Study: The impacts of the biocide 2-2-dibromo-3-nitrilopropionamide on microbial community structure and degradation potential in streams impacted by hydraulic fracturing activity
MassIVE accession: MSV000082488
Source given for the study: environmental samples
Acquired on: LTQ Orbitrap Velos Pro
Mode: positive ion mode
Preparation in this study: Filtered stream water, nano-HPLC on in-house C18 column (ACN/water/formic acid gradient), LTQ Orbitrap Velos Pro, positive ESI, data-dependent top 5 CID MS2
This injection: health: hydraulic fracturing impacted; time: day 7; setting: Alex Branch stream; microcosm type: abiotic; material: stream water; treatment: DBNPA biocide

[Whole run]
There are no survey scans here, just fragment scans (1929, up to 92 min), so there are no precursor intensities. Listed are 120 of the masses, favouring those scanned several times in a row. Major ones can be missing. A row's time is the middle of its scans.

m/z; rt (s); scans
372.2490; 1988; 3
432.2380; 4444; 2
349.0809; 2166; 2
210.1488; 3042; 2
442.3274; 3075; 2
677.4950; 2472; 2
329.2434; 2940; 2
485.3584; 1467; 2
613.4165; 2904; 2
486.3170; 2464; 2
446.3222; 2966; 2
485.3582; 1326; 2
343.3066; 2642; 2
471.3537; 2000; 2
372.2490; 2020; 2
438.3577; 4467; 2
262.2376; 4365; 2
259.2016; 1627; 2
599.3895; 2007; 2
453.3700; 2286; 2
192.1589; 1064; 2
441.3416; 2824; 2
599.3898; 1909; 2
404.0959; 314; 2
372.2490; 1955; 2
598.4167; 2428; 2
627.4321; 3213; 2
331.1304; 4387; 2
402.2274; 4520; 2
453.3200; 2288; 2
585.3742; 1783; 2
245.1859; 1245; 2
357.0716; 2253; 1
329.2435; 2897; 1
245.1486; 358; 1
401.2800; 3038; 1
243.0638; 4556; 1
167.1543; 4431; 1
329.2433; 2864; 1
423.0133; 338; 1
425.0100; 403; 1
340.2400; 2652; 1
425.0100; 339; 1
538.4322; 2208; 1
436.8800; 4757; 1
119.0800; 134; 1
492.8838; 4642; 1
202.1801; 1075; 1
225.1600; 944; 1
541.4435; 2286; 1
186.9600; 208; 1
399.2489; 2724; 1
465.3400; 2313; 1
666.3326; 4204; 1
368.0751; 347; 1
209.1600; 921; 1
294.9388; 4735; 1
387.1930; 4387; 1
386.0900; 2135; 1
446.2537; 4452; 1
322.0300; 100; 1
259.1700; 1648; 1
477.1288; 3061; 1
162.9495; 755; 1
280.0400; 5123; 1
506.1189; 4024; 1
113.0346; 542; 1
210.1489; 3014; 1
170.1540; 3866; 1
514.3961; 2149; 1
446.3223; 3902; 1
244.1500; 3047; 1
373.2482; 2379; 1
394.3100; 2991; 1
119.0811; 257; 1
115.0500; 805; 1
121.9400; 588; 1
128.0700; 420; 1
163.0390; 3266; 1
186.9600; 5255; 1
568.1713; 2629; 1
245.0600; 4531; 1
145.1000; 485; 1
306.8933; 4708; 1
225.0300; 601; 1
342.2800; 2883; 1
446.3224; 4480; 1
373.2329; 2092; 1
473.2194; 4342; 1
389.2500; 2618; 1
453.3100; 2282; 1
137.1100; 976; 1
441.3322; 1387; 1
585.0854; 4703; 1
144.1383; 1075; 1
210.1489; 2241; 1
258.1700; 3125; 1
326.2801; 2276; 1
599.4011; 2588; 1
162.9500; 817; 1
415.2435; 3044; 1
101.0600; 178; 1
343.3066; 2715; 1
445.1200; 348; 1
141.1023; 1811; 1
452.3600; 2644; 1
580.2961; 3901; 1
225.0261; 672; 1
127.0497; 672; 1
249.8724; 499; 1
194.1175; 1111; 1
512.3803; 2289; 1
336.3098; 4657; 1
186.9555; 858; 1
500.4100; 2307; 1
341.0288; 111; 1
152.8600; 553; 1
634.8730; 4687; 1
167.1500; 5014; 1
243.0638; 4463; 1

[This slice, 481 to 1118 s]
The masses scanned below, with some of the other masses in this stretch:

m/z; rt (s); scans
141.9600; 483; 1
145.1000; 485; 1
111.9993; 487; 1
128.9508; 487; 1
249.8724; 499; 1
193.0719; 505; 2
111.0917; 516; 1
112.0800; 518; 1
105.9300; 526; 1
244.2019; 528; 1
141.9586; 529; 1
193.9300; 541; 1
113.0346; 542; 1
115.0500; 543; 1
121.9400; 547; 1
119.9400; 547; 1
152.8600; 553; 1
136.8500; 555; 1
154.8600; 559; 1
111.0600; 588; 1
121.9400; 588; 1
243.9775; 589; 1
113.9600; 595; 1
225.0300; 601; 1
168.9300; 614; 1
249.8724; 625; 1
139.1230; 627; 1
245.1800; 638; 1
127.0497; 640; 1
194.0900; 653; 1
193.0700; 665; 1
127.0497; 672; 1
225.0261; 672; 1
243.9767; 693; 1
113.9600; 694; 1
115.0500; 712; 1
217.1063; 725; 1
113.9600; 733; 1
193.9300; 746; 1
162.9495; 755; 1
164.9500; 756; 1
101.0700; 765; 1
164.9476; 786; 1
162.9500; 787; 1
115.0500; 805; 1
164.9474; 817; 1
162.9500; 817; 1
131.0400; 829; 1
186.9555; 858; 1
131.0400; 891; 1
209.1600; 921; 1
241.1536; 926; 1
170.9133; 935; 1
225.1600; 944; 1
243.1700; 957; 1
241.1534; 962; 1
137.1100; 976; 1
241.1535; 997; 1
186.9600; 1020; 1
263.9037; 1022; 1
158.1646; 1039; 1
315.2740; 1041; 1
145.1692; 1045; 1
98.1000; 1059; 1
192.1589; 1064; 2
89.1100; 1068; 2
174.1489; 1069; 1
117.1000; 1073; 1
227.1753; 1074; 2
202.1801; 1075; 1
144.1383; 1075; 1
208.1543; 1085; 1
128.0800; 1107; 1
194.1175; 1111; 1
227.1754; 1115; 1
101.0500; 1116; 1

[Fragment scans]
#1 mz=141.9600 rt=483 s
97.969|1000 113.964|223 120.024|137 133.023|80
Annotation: Likely inorganic or metal-containing ion. Estimated probability 0.80.

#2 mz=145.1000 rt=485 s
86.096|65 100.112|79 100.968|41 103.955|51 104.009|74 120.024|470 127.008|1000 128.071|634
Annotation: Not annotated.

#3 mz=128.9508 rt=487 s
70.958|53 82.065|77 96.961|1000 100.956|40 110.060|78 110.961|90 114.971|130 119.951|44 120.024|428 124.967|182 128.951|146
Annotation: Likely inorganic or metal-containing ion. Estimated probability 0.80.

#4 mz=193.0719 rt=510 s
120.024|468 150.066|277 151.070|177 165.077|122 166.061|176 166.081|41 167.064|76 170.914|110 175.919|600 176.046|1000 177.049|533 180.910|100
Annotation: C8H9N4O2+; most likely C8H8N4O2 as [M+H]+. No structure assigned. Some main peaks are unassigned, so the spectrum may be mixed.

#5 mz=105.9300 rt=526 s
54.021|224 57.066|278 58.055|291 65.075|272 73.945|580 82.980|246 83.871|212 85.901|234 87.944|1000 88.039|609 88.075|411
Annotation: Unassigned.

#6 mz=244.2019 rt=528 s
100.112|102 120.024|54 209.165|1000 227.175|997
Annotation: C12H26N3O2+; most likely C12H25N3O2 as [M+H]+. No structure assigned. Estimated probability 0.85.
Peaks:
  100.112: C6H14N+
  209.165: C12H21N2O+ (H2O + NH3 lost)
  227.175: C12H23N2O2+ (NH3 lost)
Candidates for C12H25N3O2 [M+H]+, with the chance of each:
  0.14 N'-(6-aminohexyl)hexanediamide, NCCCCCCNC(=O)CCCCC(N)=O
  0.86 not listed

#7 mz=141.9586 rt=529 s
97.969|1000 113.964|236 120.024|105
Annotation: Likely inorganic or metal-containing ion. Estimated probability 0.80.

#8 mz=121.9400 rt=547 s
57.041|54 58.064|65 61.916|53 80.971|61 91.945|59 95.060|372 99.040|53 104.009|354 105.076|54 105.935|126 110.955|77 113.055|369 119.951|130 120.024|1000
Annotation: No annotation.

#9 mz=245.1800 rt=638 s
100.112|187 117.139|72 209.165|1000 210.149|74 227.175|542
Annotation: No annotation.

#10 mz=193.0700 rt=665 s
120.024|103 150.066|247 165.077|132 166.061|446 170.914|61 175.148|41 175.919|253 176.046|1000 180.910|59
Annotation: C8H9N4O2+; most likely C8H8N4O2 as [M+H]+. No structure assigned. Estimated probability 0.75.
Peaks:
  150.066: C7H8N3O+ (HNCO lost)
  165.077: C7H9N4O+ (CO lost)
  166.061: C7H8N3O2+ (HCN lost)
  176.046: C8H6N3O2+ (NH3 lost)

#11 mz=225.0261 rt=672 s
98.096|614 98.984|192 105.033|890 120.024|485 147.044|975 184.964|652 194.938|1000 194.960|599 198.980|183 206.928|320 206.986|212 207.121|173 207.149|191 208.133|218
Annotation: Unassigned.

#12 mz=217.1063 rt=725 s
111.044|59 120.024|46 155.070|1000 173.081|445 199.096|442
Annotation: Ion formula probably C10H17O5+. The call may need more than this one scan. Estimated probability 0.75.
Peaks:
  111.044: C6H7O2+
  155.070: C8H11O3+ (C2H6O2 lost)
  173.081: C8H13O4+ (C2H4O lost)
  199.096: C10H15O4+ (H2O lost)
Candidates, with the chance of each:
  0.09 bis(2-hydroxyethyl) hexanedioate, O=C(CCCCC(=O)OCCO)OCCO as [M+H-H2O]+
  0.09 Lactone G (AA-DEG), O=C1CCCCC(=O)OCCOCCO1 as [M+H]+
  0.06 6-[2-(2-hydroxyethoxy)ethoxy]-6-oxohexanoic acid, O=C(O)CCCCC(=O)OCCOCCO as [M+H-H2O]+
  0.76 not listed

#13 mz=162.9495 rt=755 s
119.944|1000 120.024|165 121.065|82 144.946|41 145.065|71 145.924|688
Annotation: C3H4BrN2O+; most likely C3H3BrN2O as [M+H]+. No structure assigned. Estimated probability 0.96.
Peaks:
  119.944: C2H3BrN+ (HNCO lost)
  145.924: C3HBrNO+ (NH3 lost)
Candidates for C3H3BrN2O [M+H]+, with the chance of each:
  0.04 4-bromo-1,2-oxazol-5-amine, Nc1oncc1Br
  0.04 2-bromo-2-cyanoacetamide, N#CC(Br)C(N)=O
  0.04 3-bromo-1,2-oxazol-5-amine, Nc1cc(Br)no1
  0.88 not listed

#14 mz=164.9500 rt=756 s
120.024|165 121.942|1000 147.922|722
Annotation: Likely inorganic or metal-containing ion. Estimated probability 0.80.

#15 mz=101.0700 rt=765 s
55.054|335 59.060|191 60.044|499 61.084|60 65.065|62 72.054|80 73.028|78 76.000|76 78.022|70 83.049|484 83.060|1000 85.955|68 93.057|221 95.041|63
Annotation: Precursor loses H2O to 83.060, C2H2O to 59.060.

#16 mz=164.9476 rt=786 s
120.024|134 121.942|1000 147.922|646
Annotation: Likely inorganic or metal-containing ion. Estimated probability 0.80.

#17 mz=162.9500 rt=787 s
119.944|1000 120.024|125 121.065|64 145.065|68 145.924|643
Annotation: C3H4BrN2O+; most likely C3H3BrN2O as [M+H]+. No structure assigned. Estimated probability 0.96.
Peaks:
  119.944: C2H3BrN+ (HNCO lost)
  145.924: C3HBrNO+ (NH3 lost)
Candidates for C3H3BrN2O [M+H]+, with the chance of each:
  0.04 4-bromo-1,2-oxazol-5-amine, Nc1oncc1Br
  0.04 2-bromo-2-cyanoacetamide, N#CC(Br)C(N)=O
  0.04 3-bromo-1,2-oxazol-5-amine, Nc1cc(Br)no1
  0.88 not listed

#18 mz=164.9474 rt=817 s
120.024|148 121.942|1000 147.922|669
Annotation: Likely inorganic or metal-containing ion. Estimated probability 0.80.

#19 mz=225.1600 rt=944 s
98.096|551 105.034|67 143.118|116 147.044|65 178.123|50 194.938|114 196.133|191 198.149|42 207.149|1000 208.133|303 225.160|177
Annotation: C12H21N2O2+; most likely C12H20N2O2 as [M+H]+. No structure assigned. Estimated probability 0.93.
Peaks:
  98.096: C6H12N+
  105.034: C7H5O+
  143.118: C7H15N2O+ (C5H6O lost)
  178.123: C11H16NO+ (CH5NO lost)
  196.133: C11H18NO2+ (CH3N lost)
  198.149: C11H20NO2+ (HCN lost)
  207.149: C12H19N2O+ (H2O lost)
  208.133: C12H18NO2+ (NH3 lost)
  225.160: precursor

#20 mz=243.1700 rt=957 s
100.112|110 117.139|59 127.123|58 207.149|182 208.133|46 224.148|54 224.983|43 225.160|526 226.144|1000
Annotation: C12H23N2O3+; most likely C12H22N2O3 as [M+H]+. No structure assigned. Estimated probability 0.85.
Peaks:
  100.112: C6H14N+
  117.139: C6H17N2+
  127.123: C7H15N2+
  207.149: C12H19N2O+ (2 H2O lost)
  208.133: C12H18NO2+ (H2O + NH3 lost)
  225.160: C12H21N2O2+ (H2O lost)
  226.144: C12H20NO3+ (NH3 lost)
Candidates for C12H22N2O3 [M+H]+, with the chance of each:
  0.14 NCCCCCCNC(=O)CC=CCC(=O)O (in silico)
  0.86 not listed

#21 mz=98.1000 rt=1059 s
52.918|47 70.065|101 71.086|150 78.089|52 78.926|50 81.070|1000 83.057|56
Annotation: No annotation.

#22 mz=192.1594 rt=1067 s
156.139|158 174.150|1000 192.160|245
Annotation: [M+H]+ of C9H21NO3; a weak lead is Triisopropanolamine, CC(O)CN(CC(C)O)CC(C)O or something close to it. Estimated probability 0.61. Likely class: Organonitrogen compounds.
Peaks:
  156.139: C9H18NO+ (2 H2O lost)
  174.150: C9H20NO2+ (H2O lost)
  192.160: precursor
Candidates for C9H21NO3 [M+H]+, with the chance of each:
  0.26 Triisopropanolamine, CC(O)CN(CC(C)O)CC(C)O
  0.74 not listed

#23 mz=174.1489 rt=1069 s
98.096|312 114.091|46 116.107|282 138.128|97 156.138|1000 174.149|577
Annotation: Comes out with scan 22, and the two masses fit one molecule, C9H21NO3, as [M+H]+ there and [M+H-H2O]+ here. That would make the ion C9H20NO2+.
Peaks:
  98.096: C6H12N+ (C3H8O2 lost)
  114.091: C6H12NO+ (C3H8O lost)
  116.107: C6H14NO+ (C3H6O lost)
  138.128: C9H16N+ (2 H2O lost)
  156.138: C9H18NO+ (H2O lost)
  174.149: precursor

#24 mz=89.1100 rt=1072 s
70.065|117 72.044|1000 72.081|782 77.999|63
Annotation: Unknown.

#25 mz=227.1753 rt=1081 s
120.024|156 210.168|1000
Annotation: Ion formula probably C12H23N2O2+. This ion alone may not settle the call. Some main peaks are unassigned, so the spectrum may be mixed.

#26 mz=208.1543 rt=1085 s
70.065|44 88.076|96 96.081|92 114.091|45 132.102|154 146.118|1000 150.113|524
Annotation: C9H22NO4+; most likely C9H21NO4 as [M+H]+. No structure assigned. Estimated probability 0.92.
Peaks:
  70.065: C4H8N+
  88.076: C4H10NO+
  96.081: C6H10N+
  114.091: C6H12NO+
  132.102: C6H14NO2+ (C3H8O2 lost)
  146.118: C7H16NO2+ (C2H6O2 lost)
  150.113: C6H16NO3+ (C3H6O lost)

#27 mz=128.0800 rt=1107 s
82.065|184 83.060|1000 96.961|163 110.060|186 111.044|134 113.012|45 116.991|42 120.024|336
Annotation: No confident match or formula.

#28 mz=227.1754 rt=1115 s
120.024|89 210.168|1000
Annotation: Ion formula probably C12H23N2O2+. This ion alone may not settle the call. Some main peaks are unassigned, so the spectrum may be mixed.

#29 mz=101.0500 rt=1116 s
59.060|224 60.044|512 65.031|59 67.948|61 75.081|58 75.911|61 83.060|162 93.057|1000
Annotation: No confident match or formula.

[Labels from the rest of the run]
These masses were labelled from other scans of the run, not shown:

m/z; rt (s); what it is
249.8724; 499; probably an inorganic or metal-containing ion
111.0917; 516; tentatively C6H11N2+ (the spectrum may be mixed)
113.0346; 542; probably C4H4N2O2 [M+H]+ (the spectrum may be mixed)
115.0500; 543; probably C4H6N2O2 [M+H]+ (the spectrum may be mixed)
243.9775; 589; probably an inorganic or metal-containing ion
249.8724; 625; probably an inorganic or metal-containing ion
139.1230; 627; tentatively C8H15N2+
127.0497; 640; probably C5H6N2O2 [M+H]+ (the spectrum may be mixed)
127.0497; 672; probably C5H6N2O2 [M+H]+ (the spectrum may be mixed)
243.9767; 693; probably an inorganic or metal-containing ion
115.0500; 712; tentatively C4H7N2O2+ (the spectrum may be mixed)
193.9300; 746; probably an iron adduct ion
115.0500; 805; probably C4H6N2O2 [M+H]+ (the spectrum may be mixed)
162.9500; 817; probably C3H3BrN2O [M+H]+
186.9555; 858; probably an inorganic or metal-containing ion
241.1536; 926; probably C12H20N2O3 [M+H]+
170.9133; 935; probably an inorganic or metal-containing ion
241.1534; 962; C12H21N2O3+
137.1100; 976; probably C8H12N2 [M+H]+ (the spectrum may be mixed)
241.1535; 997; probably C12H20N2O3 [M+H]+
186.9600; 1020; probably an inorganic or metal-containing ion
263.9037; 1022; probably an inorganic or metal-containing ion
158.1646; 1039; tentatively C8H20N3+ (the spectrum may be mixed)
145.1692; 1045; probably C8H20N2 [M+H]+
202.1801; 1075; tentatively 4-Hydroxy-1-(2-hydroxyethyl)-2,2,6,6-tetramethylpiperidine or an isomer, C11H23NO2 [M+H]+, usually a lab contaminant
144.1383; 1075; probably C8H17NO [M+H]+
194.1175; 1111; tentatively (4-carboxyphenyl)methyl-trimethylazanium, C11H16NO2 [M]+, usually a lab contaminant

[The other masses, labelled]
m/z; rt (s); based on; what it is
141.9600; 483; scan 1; probably an inorganic or metal-containing ion
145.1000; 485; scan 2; no label
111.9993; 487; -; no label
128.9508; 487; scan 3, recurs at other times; probably an inorganic or metal-containing ion (perhaps background, or a peak's tail)
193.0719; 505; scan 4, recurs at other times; probably C8H8N4O2 [M+H]+ (the spectrum may be mixed) (perhaps background, or a peak's tail)
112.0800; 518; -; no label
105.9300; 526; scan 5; no label
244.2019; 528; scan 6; probably C12H25N3O2 [M+H]+
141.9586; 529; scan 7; probably an inorganic or metal-containing ion
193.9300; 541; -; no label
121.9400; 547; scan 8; no label
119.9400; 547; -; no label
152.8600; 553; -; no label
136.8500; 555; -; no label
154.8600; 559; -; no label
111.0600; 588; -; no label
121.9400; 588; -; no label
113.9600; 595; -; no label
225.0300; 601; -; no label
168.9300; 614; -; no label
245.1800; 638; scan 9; no label
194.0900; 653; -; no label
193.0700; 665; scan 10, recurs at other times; probably C8H8N4O2 [M+H]+ (perhaps background, or a peak's tail)
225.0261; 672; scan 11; no label
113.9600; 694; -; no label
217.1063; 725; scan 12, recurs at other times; tentatively C10H17O5+ (perhaps background, or a peak's tail)
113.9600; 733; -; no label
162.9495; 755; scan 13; probably C3H3BrN2O [M+H]+
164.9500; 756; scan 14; probably an inorganic or metal-containing ion
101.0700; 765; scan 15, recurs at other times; no label (perhaps background, or a peak's tail)
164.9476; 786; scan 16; probably an inorganic or metal-containing ion
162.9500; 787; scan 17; probably C3H3BrN2O [M+H]+
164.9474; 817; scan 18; probably an inorganic or metal-containing ion
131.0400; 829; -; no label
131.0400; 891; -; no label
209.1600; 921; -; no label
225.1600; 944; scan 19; probably C12H20N2O2 [M+H]+
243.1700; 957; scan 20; probably C12H22N2O3 [M+H]+
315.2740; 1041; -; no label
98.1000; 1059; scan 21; no label
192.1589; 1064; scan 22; tentatively Triisopropanolamine or an isomer, C9H21NO3 [M+H]+, usually a lab contaminant
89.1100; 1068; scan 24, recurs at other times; no label (perhaps background, or a peak's tail)
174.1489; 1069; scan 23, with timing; probably [M+H-H2O]+ of the molecule that gives 192.1589 (tentatively Triisopropanolamine or an isomer), usually a lab contaminant
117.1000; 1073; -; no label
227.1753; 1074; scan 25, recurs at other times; tentatively C12H23N2O2+ (the spectrum may be mixed) (perhaps background, or a peak's tail)
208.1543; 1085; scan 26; probably C9H21NO4 [M+H]+
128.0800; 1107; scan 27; no label
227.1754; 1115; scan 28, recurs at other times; tentatively C12H23N2O2+ (the spectrum may be mixed) (perhaps background, or a peak's tail)
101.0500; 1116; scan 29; no label

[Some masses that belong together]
- At 1064 s, 2 masses probably come from one molecule, tentatively Triisopropanolamine or an isomer (C9H21NO3), usually a lab contaminant: 192.1589 [M+H]+ and 174.1489 [M+H-H2O]+.